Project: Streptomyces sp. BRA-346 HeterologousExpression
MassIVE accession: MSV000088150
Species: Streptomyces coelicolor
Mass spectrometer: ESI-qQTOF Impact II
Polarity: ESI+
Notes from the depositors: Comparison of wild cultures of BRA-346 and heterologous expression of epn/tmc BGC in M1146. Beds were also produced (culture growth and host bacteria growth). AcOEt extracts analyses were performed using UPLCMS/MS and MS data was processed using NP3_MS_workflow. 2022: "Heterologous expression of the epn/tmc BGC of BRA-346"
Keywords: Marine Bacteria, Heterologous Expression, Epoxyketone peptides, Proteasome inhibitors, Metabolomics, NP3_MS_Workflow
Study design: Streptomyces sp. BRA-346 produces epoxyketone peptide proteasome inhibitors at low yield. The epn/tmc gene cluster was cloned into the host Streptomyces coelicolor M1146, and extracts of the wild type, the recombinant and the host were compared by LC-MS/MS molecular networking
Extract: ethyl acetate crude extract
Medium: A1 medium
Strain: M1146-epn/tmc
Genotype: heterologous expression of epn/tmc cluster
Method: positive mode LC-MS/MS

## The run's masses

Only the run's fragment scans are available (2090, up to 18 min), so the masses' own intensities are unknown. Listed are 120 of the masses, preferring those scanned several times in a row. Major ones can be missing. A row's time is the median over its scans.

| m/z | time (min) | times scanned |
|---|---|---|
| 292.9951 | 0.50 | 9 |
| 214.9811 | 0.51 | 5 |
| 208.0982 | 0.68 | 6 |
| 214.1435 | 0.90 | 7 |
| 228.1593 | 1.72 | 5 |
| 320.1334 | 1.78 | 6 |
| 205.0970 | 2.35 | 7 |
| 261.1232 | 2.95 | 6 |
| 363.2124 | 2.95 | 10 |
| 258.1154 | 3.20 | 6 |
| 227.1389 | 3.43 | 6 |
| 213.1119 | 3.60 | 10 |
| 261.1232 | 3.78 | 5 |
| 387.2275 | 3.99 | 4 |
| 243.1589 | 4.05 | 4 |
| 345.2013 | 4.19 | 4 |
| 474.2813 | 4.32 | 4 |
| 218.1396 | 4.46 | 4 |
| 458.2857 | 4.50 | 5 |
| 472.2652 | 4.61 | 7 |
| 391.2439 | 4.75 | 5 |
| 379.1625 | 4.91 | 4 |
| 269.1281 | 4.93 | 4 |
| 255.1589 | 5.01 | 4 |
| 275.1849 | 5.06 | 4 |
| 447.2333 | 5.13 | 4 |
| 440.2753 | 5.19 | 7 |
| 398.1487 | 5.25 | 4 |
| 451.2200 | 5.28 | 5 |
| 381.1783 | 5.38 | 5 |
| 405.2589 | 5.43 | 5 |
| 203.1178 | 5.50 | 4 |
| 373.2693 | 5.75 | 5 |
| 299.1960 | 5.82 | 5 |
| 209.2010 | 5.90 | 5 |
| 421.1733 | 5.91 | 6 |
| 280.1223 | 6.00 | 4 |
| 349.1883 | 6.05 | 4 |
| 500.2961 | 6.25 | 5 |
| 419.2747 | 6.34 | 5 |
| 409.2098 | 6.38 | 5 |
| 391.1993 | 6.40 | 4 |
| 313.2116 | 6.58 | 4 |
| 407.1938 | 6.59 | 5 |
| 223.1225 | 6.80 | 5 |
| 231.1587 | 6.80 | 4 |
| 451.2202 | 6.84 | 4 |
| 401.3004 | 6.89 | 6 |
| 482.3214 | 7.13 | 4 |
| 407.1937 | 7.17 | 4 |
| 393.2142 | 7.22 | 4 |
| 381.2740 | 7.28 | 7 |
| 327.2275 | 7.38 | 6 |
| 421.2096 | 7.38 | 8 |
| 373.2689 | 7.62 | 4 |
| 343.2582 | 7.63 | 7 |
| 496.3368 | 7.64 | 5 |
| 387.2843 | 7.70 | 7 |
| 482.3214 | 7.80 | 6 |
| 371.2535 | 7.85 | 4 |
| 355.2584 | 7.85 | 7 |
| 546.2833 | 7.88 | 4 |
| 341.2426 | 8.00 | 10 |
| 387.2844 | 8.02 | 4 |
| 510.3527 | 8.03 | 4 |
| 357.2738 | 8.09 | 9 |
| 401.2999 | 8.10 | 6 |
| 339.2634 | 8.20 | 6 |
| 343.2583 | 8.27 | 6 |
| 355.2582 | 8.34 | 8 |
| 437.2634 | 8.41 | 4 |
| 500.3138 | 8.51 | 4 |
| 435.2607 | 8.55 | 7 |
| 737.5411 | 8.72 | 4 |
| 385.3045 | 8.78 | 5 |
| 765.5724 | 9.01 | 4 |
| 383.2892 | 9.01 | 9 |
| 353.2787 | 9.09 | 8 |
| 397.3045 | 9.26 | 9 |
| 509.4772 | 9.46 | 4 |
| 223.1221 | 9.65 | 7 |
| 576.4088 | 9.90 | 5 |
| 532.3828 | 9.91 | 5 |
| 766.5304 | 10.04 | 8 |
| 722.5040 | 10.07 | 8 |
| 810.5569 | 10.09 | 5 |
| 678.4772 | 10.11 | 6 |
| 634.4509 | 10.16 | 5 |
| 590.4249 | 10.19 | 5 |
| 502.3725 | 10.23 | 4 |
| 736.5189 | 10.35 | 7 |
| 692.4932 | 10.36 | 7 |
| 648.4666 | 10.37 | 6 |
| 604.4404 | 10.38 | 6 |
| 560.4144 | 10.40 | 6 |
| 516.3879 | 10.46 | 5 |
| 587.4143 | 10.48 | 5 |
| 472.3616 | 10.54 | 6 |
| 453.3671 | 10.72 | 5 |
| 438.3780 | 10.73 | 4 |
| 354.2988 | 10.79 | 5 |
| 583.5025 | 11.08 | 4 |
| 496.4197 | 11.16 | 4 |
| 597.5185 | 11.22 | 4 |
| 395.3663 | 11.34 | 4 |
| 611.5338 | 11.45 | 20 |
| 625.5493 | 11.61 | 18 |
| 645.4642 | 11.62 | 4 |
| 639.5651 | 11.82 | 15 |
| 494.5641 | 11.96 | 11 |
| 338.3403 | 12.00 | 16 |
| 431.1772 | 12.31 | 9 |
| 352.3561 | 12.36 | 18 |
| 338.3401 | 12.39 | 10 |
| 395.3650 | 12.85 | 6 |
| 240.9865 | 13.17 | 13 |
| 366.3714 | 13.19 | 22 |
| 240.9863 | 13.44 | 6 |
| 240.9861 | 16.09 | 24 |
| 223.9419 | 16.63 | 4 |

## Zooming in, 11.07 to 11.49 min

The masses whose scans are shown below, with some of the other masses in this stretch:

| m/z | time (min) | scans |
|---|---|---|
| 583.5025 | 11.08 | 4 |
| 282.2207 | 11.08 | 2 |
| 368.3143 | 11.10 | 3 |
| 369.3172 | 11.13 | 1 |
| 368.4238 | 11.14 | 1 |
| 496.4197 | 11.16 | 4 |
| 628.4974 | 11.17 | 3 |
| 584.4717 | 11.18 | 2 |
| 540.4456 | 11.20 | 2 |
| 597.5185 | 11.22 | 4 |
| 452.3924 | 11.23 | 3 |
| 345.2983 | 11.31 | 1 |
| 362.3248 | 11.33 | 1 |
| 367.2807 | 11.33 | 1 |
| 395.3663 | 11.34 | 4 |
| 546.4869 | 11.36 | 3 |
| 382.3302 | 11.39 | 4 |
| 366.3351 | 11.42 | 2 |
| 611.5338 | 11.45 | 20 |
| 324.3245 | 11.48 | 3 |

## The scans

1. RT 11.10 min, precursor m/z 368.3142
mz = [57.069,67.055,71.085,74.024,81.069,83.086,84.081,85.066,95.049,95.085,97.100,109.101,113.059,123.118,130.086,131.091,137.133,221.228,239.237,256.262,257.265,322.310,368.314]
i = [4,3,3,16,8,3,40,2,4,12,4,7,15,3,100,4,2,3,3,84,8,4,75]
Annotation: Likely formula C22H41NO3 ([M+H]+, ion C22H42NO3+). Estimated probability 0.90. Class: Carboxylic acids and derivatives.
Peak assignments: 57.069: C4H9+; 74.024: C2H4NO2+; 81.069: C6H9+; 84.081: C5H10N+; 95.085: C7H11+; 109.101: C8H13+; 113.059: C6H9O2+; 130.086: C6H12NO2+; 256.262: C16H34NO+ loss of C6H8O2; 322.310: C21H40NO+ loss of CH2O2; 368.314: precursor

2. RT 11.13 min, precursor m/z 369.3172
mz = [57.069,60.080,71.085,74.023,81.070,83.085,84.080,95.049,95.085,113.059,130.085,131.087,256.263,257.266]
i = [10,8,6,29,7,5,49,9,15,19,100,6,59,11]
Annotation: Likely formula C22H41NO3 ([M+H]+, ion C22H42NO3+). Estimated probability 0.80. Class: Carboxylic acids and derivatives. What was isolated is the M+1 isotope of that ion.

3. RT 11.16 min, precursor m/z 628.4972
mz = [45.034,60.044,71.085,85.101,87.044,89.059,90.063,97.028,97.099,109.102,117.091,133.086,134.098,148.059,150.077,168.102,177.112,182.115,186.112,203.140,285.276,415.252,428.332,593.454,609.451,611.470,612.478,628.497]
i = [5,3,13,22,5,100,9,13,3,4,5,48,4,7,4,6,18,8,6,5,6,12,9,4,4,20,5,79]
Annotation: Likely formula C32H66O10 ([M+NH4]+, ion C32H70NO10+). Estimated probability 0.92. Class: Organooxygen compounds.
Peak assignments: 45.034: C2H5O+; 71.085: C5H11+; 85.101: C6H13+; 87.044: C4H7O2+; 89.059: C4H9O2+; 97.028: C5H5O2+; 109.102: C8H13+; 117.091: C6H13O2+; 133.086: C6H13O3+; 168.102: C9H14NO2+; 177.112: C8H17O4+; 186.112: C9H16NO3+; 285.276: C18H37O2+; 415.252: C18H39O10+; 611.470: C32H67O10+ loss of NH3; 628.497: precursor
Chance of each structure for C32H66O10 [M+NH4]+: 0.50 CCCCCCCCCCCCCCOCCOCCOCCOCCOCCOCCOCCOCCOCCO; 0.50 none of these

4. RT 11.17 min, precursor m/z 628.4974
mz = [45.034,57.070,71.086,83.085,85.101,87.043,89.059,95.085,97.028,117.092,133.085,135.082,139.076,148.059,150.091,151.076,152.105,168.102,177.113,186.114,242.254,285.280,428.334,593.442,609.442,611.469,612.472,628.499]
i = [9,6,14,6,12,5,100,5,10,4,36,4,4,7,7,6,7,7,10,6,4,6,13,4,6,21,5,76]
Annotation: [M+NH4]+ of C32H66O10; a weak lead is CCCCCCCCCCCCCCOCCOCCOCCOCCOCCOCCOCCOCCOCCO or something close to it. Estimated probability 0.64. Class: Organooxygen compounds.
Peak assignments: 45.034: C2H5O+; 57.070: C4H9+; 71.086: C5H11+; 83.085: C6H11+; 85.101: C6H13+; 87.043: C4H7O2+; 89.059: C4H9O2+; 95.085: C7H11+; 97.028: C5H5O2+; 133.085: C6H13O3+; 139.076: C8H11O2+; 150.091: C9H12NO+; 151.076: C9H11O2+; 168.102: C9H14NO2+; 177.113: C8H17O4+; 186.114: C9H16NO3+; 285.280: C18H37O2+; 611.469: C32H67O10+ loss of NH3; 628.499: precursor

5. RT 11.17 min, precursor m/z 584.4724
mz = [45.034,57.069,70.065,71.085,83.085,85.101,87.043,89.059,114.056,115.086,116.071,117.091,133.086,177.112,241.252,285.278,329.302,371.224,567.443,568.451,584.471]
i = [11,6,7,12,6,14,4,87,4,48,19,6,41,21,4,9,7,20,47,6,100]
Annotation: The ion is C30H66NO9+. Estimated probability 1.00. Class: Organooxygen compounds.
Peak assignments: 45.034: C2H5O+; 57.069: C4H9+; 71.085: C5H11+; 83.085: C6H11+; 85.101: C6H13+; 87.043: C4H7O2+; 89.059: C4H9O2+; 133.086: C6H13O3+; 177.112: C8H17O4+; 241.252: C16H33O+; 285.278: C18H37O2+; 371.224: C16H35O9+; 567.443: C30H63O9+ loss of NH3; 584.471: precursor

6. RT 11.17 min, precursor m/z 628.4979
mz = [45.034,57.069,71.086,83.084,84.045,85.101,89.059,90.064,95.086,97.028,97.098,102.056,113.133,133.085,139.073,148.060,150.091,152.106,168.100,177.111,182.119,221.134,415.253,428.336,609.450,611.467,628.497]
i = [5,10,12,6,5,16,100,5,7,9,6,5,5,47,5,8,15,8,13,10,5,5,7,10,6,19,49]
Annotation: The ion is C32H70NO10+. Estimated probability 0.99. Class: Organooxygen compounds.
Peak assignments: 45.034: C2H5O+; 57.069: C4H9+; 71.086: C5H11+; 85.101: C6H13+; 89.059: C4H9O2+; 95.086: C7H11+; 97.028: C5H5O2+; 113.133: C8H17+; 133.085: C6H13O3+; 150.091: C9H12NO+; 152.106: C9H14NO+; 168.100: C9H14NO2+; 177.111: C8H17O4+; 415.253: C18H39O10+; 611.467: C32H67O10+ loss of NH3; 628.497: precursor

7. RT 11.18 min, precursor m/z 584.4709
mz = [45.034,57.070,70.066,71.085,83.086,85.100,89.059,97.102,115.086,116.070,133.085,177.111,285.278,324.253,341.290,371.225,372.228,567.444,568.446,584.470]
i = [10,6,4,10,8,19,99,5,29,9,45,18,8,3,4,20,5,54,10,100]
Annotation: The ion is C30H66NO9+. Estimated probability 1.00. Class: Organooxygen compounds.
Peak assignments: 45.034: C2H5O+; 57.070: C4H9+; 71.085: C5H11+; 83.086: C6H11+; 85.100: C6H13+; 89.059: C4H9O2+; 97.102: C7H13+; 133.085: C6H13O3+; 177.111: C8H17O4+; 285.278: C18H37O2+; 371.225: C16H35O9+; 567.444: C30H63O9+ loss of NH3; 584.470: precursor

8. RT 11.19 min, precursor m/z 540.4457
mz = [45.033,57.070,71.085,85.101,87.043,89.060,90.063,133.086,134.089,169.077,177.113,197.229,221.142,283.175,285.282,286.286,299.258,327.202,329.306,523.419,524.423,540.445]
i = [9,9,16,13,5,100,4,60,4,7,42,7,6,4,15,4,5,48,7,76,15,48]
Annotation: [M+NH4]+ of C28H58O8; a weak lead is CCCCCCCCCCCCCCOCCOCCOCCOCCOCCOCCOCCO or something close to it. Estimated probability 0.50. Class: Organooxygen compounds.
Peak assignments: 45.033: C2H5O+; 57.070: C4H9+; 71.085: C5H11+; 85.101: C6H13+; 87.043: C4H7O2+; 327.202: C14H31O8+; 523.419: C28H59O8+ loss of NH3; 540.445: precursor

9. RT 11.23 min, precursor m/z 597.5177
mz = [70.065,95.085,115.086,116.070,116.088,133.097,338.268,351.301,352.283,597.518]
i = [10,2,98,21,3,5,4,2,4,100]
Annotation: Likely formula C35H68N2O5 ([M+H]+, ion C35H69N2O5+). Estimated probability 0.97. Class: Carboxylic acids and derivatives.
Peak assignments: 70.065: C4H8N+; 115.086: C5H11N2O+; 116.070: C5H10NO2+; 133.097: C5H13N2O2+; 352.283: C21H38NO3+; 597.518: precursor
Chance of each structure for C35H68N2O5 [M+H]+: 0.10 CCCCCCCCCCCCC(CC(=O)NC(CCCN)C(=O)O)OC(=O)CCCCCCCCCCCC(C)C (in silico); 0.05 CC(C)CCCCCCCCCCCC(=O)OC(CCCCCCCCCC(C)C)CC(=O)NC(CCCN)C(=O)O (in silico); 0.03 CCCCCCCCCCCCCCC(=O)OC(CCCCCCC)CCCCCCC(=O)NC(CCCN)C(=O)O; 0.03 5-amino-2-(9-undecanoyloxynonadecanoylamino)pentanoic acid, CCCCCCCCCCC(=O)OC(CCCCCCCCCC)CCCCCCCC(=O)NC(CCCN)C(=O)O; 0.79 none of these

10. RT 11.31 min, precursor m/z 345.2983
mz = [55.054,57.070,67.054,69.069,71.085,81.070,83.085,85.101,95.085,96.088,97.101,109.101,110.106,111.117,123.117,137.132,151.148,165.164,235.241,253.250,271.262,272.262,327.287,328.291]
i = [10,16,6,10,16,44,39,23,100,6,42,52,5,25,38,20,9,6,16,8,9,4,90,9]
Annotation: Likely formula C20H40O4 ([M+H]+, ion C20H41O4+). Estimated probability 0.98. Class: Glycerolipids.
Peak assignments: 55.054: C4H7+; 57.070: C4H9+; 67.054: C5H7+; 69.069: C5H9+; 71.085: C5H11+; 81.070: C6H9+; 83.085: C6H11+; 85.101: C6H13+; 95.085: C7H11+; 97.101: C7H13+; 109.101: C8H13+; 111.117: C8H15+; 123.117: C9H15+; 137.132: C10H17+; 151.148: C11H19+; 165.164: C12H21+; 235.241: C17H31+; 253.250: C17H33O+ loss of C3H8O3; 271.262: C17H35O2+ loss of C3H6O2; 327.287: C20H39O3+ loss of H2O

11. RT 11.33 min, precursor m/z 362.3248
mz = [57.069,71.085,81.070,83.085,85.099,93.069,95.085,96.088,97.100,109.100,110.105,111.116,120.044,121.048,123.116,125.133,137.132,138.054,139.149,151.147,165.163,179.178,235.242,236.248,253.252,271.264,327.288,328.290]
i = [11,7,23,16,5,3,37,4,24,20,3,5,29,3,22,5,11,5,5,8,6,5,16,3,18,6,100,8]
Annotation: Elutes with scan 10, and the two masses fit one molecule, C20H40O4, as [M+H]+ there and [M+NH4]+ here. So this ion is probably C20H44NO4+.
Peak assignments: 57.069: C4H9+; 71.085: C5H11+; 81.070: C6H9+; 83.085: C6H11+; 95.085: C7H11+; 97.100: C7H13+; 109.100: C8H13+; 111.116: C8H15+; 123.116: C9H15+; 125.133: C9H17+; 137.132: C10H17+; 139.149: C10H19+; 151.147: C11H19+; 165.163: C12H21+; 179.178: C13H23+; 235.242: C17H31+; 253.252: C17H33O+; 271.264: C17H35O2+ loss of C3H9NO2; 327.288: C20H39O3+ loss of H2O + NH3

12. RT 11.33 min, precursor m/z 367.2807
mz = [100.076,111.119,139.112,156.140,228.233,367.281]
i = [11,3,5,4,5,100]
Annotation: Appears at about the same time as scan 10, and together they fit one molecule, C20H40O4, as [M+H]+ there and [M+Na]+ here. So this ion is probably C20H40NaO4+.

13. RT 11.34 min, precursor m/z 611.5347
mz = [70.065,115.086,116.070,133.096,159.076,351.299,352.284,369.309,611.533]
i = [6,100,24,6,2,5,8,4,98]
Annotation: Likely formula C36H70N2O5 ([M+H]+, ion C36H71N2O5+). Estimated probability 0.97. Class: Carboxylic acids and derivatives.
Peak assignments: 70.065: C4H8N+; 115.086: C5H11N2O+; 116.070: C5H10NO2+; 133.096: C5H13N2O2+; 351.299: C21H39N2O2+; 352.284: C21H38NO3+; 369.309: C21H41N2O3+; 611.533: precursor
Chance of each structure for C36H70N2O5 [M+H]+: 0.09 CCCCCCCCCCCCCCCC(=O)OC(CCCCCCC)CCCCCCC(=O)NC(CCCN)C(=O)O; 0.06 CCCCCCCCCCCCCCCC(=O)OC(CCCCCCCCCCCC)CC(=O)NC(CCCN)C(=O)O (in silico); 0.85 none of these

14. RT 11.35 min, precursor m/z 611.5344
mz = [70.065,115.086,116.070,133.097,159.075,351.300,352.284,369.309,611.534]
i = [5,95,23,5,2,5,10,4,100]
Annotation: Likely formula C36H70N2O5 ([M+H]+, ion C36H71N2O5+). Estimated probability 0.97. Class: Carboxylic acids and derivatives.
Peak assignments: 70.065: C4H8N+; 115.086: C5H11N2O+; 116.070: C5H10NO2+; 133.097: C5H13N2O2+; 351.300: C21H39N2O2+; 352.284: C21H38NO3+; 369.309: C21H41N2O3+; 611.534: precursor
Chance of each structure for C36H70N2O5 [M+H]+: 0.09 CCCCCCCCCCCCCCCC(=O)OC(CCCCCCC)CCCCCCC(=O)NC(CCCN)C(=O)O; 0.06 CCCCCCCCCCCCCCCC(=O)OC(CCCCCCCCCCCC)CC(=O)NC(CCCN)C(=O)O (in silico); 0.85 none of these

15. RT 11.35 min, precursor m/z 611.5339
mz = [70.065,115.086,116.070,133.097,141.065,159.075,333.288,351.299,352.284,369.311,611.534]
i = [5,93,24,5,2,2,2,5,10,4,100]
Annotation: Likely formula C36H70N2O5 ([M+H]+, ion C36H71N2O5+). Estimated probability 0.97. Class: Carboxylic acids and derivatives.
Peak assignments: 70.065: C4H8N+; 115.086: C5H11N2O+; 116.070: C5H10NO2+; 133.097: C5H13N2O2+; 351.299: C21H39N2O2+; 352.284: C21H38NO3+; 369.311: C21H41N2O3+; 611.534: precursor
Chance of each structure for C36H70N2O5 [M+H]+: 0.09 CCCCCCCCCCCCCCCC(=O)OC(CCCCCCC)CCCCCCC(=O)NC(CCCN)C(=O)O; 0.06 CCCCCCCCCCCCCCCC(=O)OC(CCCCCCCCCCCC)CC(=O)NC(CCCN)C(=O)O (in silico); 0.85 none of these

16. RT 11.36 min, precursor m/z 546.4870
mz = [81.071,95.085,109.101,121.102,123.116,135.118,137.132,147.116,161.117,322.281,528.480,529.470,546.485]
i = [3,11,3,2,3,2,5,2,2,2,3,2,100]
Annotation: Ion formula probably C35H64NO3+. Estimated probability 0.83.
Peak assignments: 81.071: C6H9+; 95.085: C7H11+; 109.101: C8H13+; 121.102: C9H13+; 123.116: C9H15+; 135.118: C10H15+; 137.132: C10H17+; 147.116: C11H15+; 161.117: C8H17O3+; 528.480: C35H62NO2+ loss of H2O; 546.485: precursor

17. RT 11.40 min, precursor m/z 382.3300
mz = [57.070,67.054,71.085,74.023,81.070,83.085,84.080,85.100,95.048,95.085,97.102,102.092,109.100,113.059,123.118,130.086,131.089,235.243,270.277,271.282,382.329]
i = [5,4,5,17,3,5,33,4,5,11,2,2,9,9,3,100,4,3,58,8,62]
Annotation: Likely formula C23H43NO3 ([M+H]+, ion C23H44NO3+). Estimated probability 0.85. Class: Carboxylic acids and derivatives.
Peak assignments: 57.070: C4H9+; 71.085: C5H11+; 74.023: C2H4NO2+; 83.085: C6H11+; 84.080: C5H10N+; 95.048: C6H7O+; 95.085: C7H11+; 109.100: C8H13+; 113.059: C6H9O2+; 130.086: C6H12NO2+; 270.277: C17H36NO+ loss of C6H8O2; 382.329: precursor

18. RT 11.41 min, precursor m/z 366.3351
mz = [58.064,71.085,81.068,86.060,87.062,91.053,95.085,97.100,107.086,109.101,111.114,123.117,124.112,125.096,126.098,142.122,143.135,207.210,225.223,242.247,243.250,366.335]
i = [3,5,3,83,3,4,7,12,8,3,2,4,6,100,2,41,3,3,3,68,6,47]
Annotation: Ion formula probably C23H44NO2+. Estimated probability 0.76.
Peak assignments: 71.085: C5H11+; 86.060: C4H8NO+; 91.053: C7H7+; 95.085: C7H11+; 97.100: C7H13+; 107.086: C8H11+; 123.117: C9H15+; 124.112: C8H14N+; 125.096: C8H13O+; 142.122: C8H16NO+; 242.247: C15H32NO+ loss of C8H12O; 366.335: precursor

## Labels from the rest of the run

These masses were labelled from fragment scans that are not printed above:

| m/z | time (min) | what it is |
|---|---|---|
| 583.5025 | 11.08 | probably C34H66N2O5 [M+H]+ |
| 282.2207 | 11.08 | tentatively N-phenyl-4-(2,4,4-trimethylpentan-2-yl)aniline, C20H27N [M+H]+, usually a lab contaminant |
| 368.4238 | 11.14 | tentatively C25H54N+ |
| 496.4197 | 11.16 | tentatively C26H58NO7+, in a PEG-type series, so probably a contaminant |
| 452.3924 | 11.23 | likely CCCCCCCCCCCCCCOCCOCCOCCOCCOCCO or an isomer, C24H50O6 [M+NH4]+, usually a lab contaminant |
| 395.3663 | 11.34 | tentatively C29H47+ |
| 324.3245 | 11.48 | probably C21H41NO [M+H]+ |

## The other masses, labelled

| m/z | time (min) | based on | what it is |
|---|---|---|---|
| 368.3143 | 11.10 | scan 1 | probably C22H41NO3 [M+H]+ |
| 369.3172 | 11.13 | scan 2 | perhaps an isotope peak of C22H42NO3+ |
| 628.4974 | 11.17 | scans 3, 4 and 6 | tentatively CCCCCCCCCCCCCCOCCOCCOCCOCCOCCOCCOCCOCCOCCO or an isomer, C32H66O10 [M+NH4]+, usually a lab contaminant |
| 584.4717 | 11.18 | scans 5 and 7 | C30H66NO9+, in a PEG-type series, so probably a contaminant |
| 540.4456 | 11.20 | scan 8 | tentatively CCCCCCCCCCCCCCOCCOCCOCCOCCOCCOCCOCCO or an isomer, C28H58O8 [M+NH4]+, usually a lab contaminant |
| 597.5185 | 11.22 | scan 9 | probably C35H68N2O5 [M+H]+ |
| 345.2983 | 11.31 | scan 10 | probably C20H40O4 [M+H]+ |
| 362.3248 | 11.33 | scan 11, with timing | probably [M+NH4]+ of the molecule that gives 345.2983 (C20H40O4) |
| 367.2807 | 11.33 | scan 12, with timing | probably [M+Na]+ of the molecule that gives 345.2983 (C20H40O4) |
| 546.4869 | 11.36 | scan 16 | tentatively C35H64NO3+ |
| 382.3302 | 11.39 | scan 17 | probably C23H43NO3 [M+H]+ |
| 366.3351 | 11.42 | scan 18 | tentatively C23H44NO2+ |
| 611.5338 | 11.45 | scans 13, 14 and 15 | probably C36H70N2O5 [M+H]+ |

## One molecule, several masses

- At 11.31 min, 3 masses probably come from one molecule, C20H40O4: 345.2983 [M+H]+, 367.2807 [M+Na]+ and 362.3248 [M+NH4]+.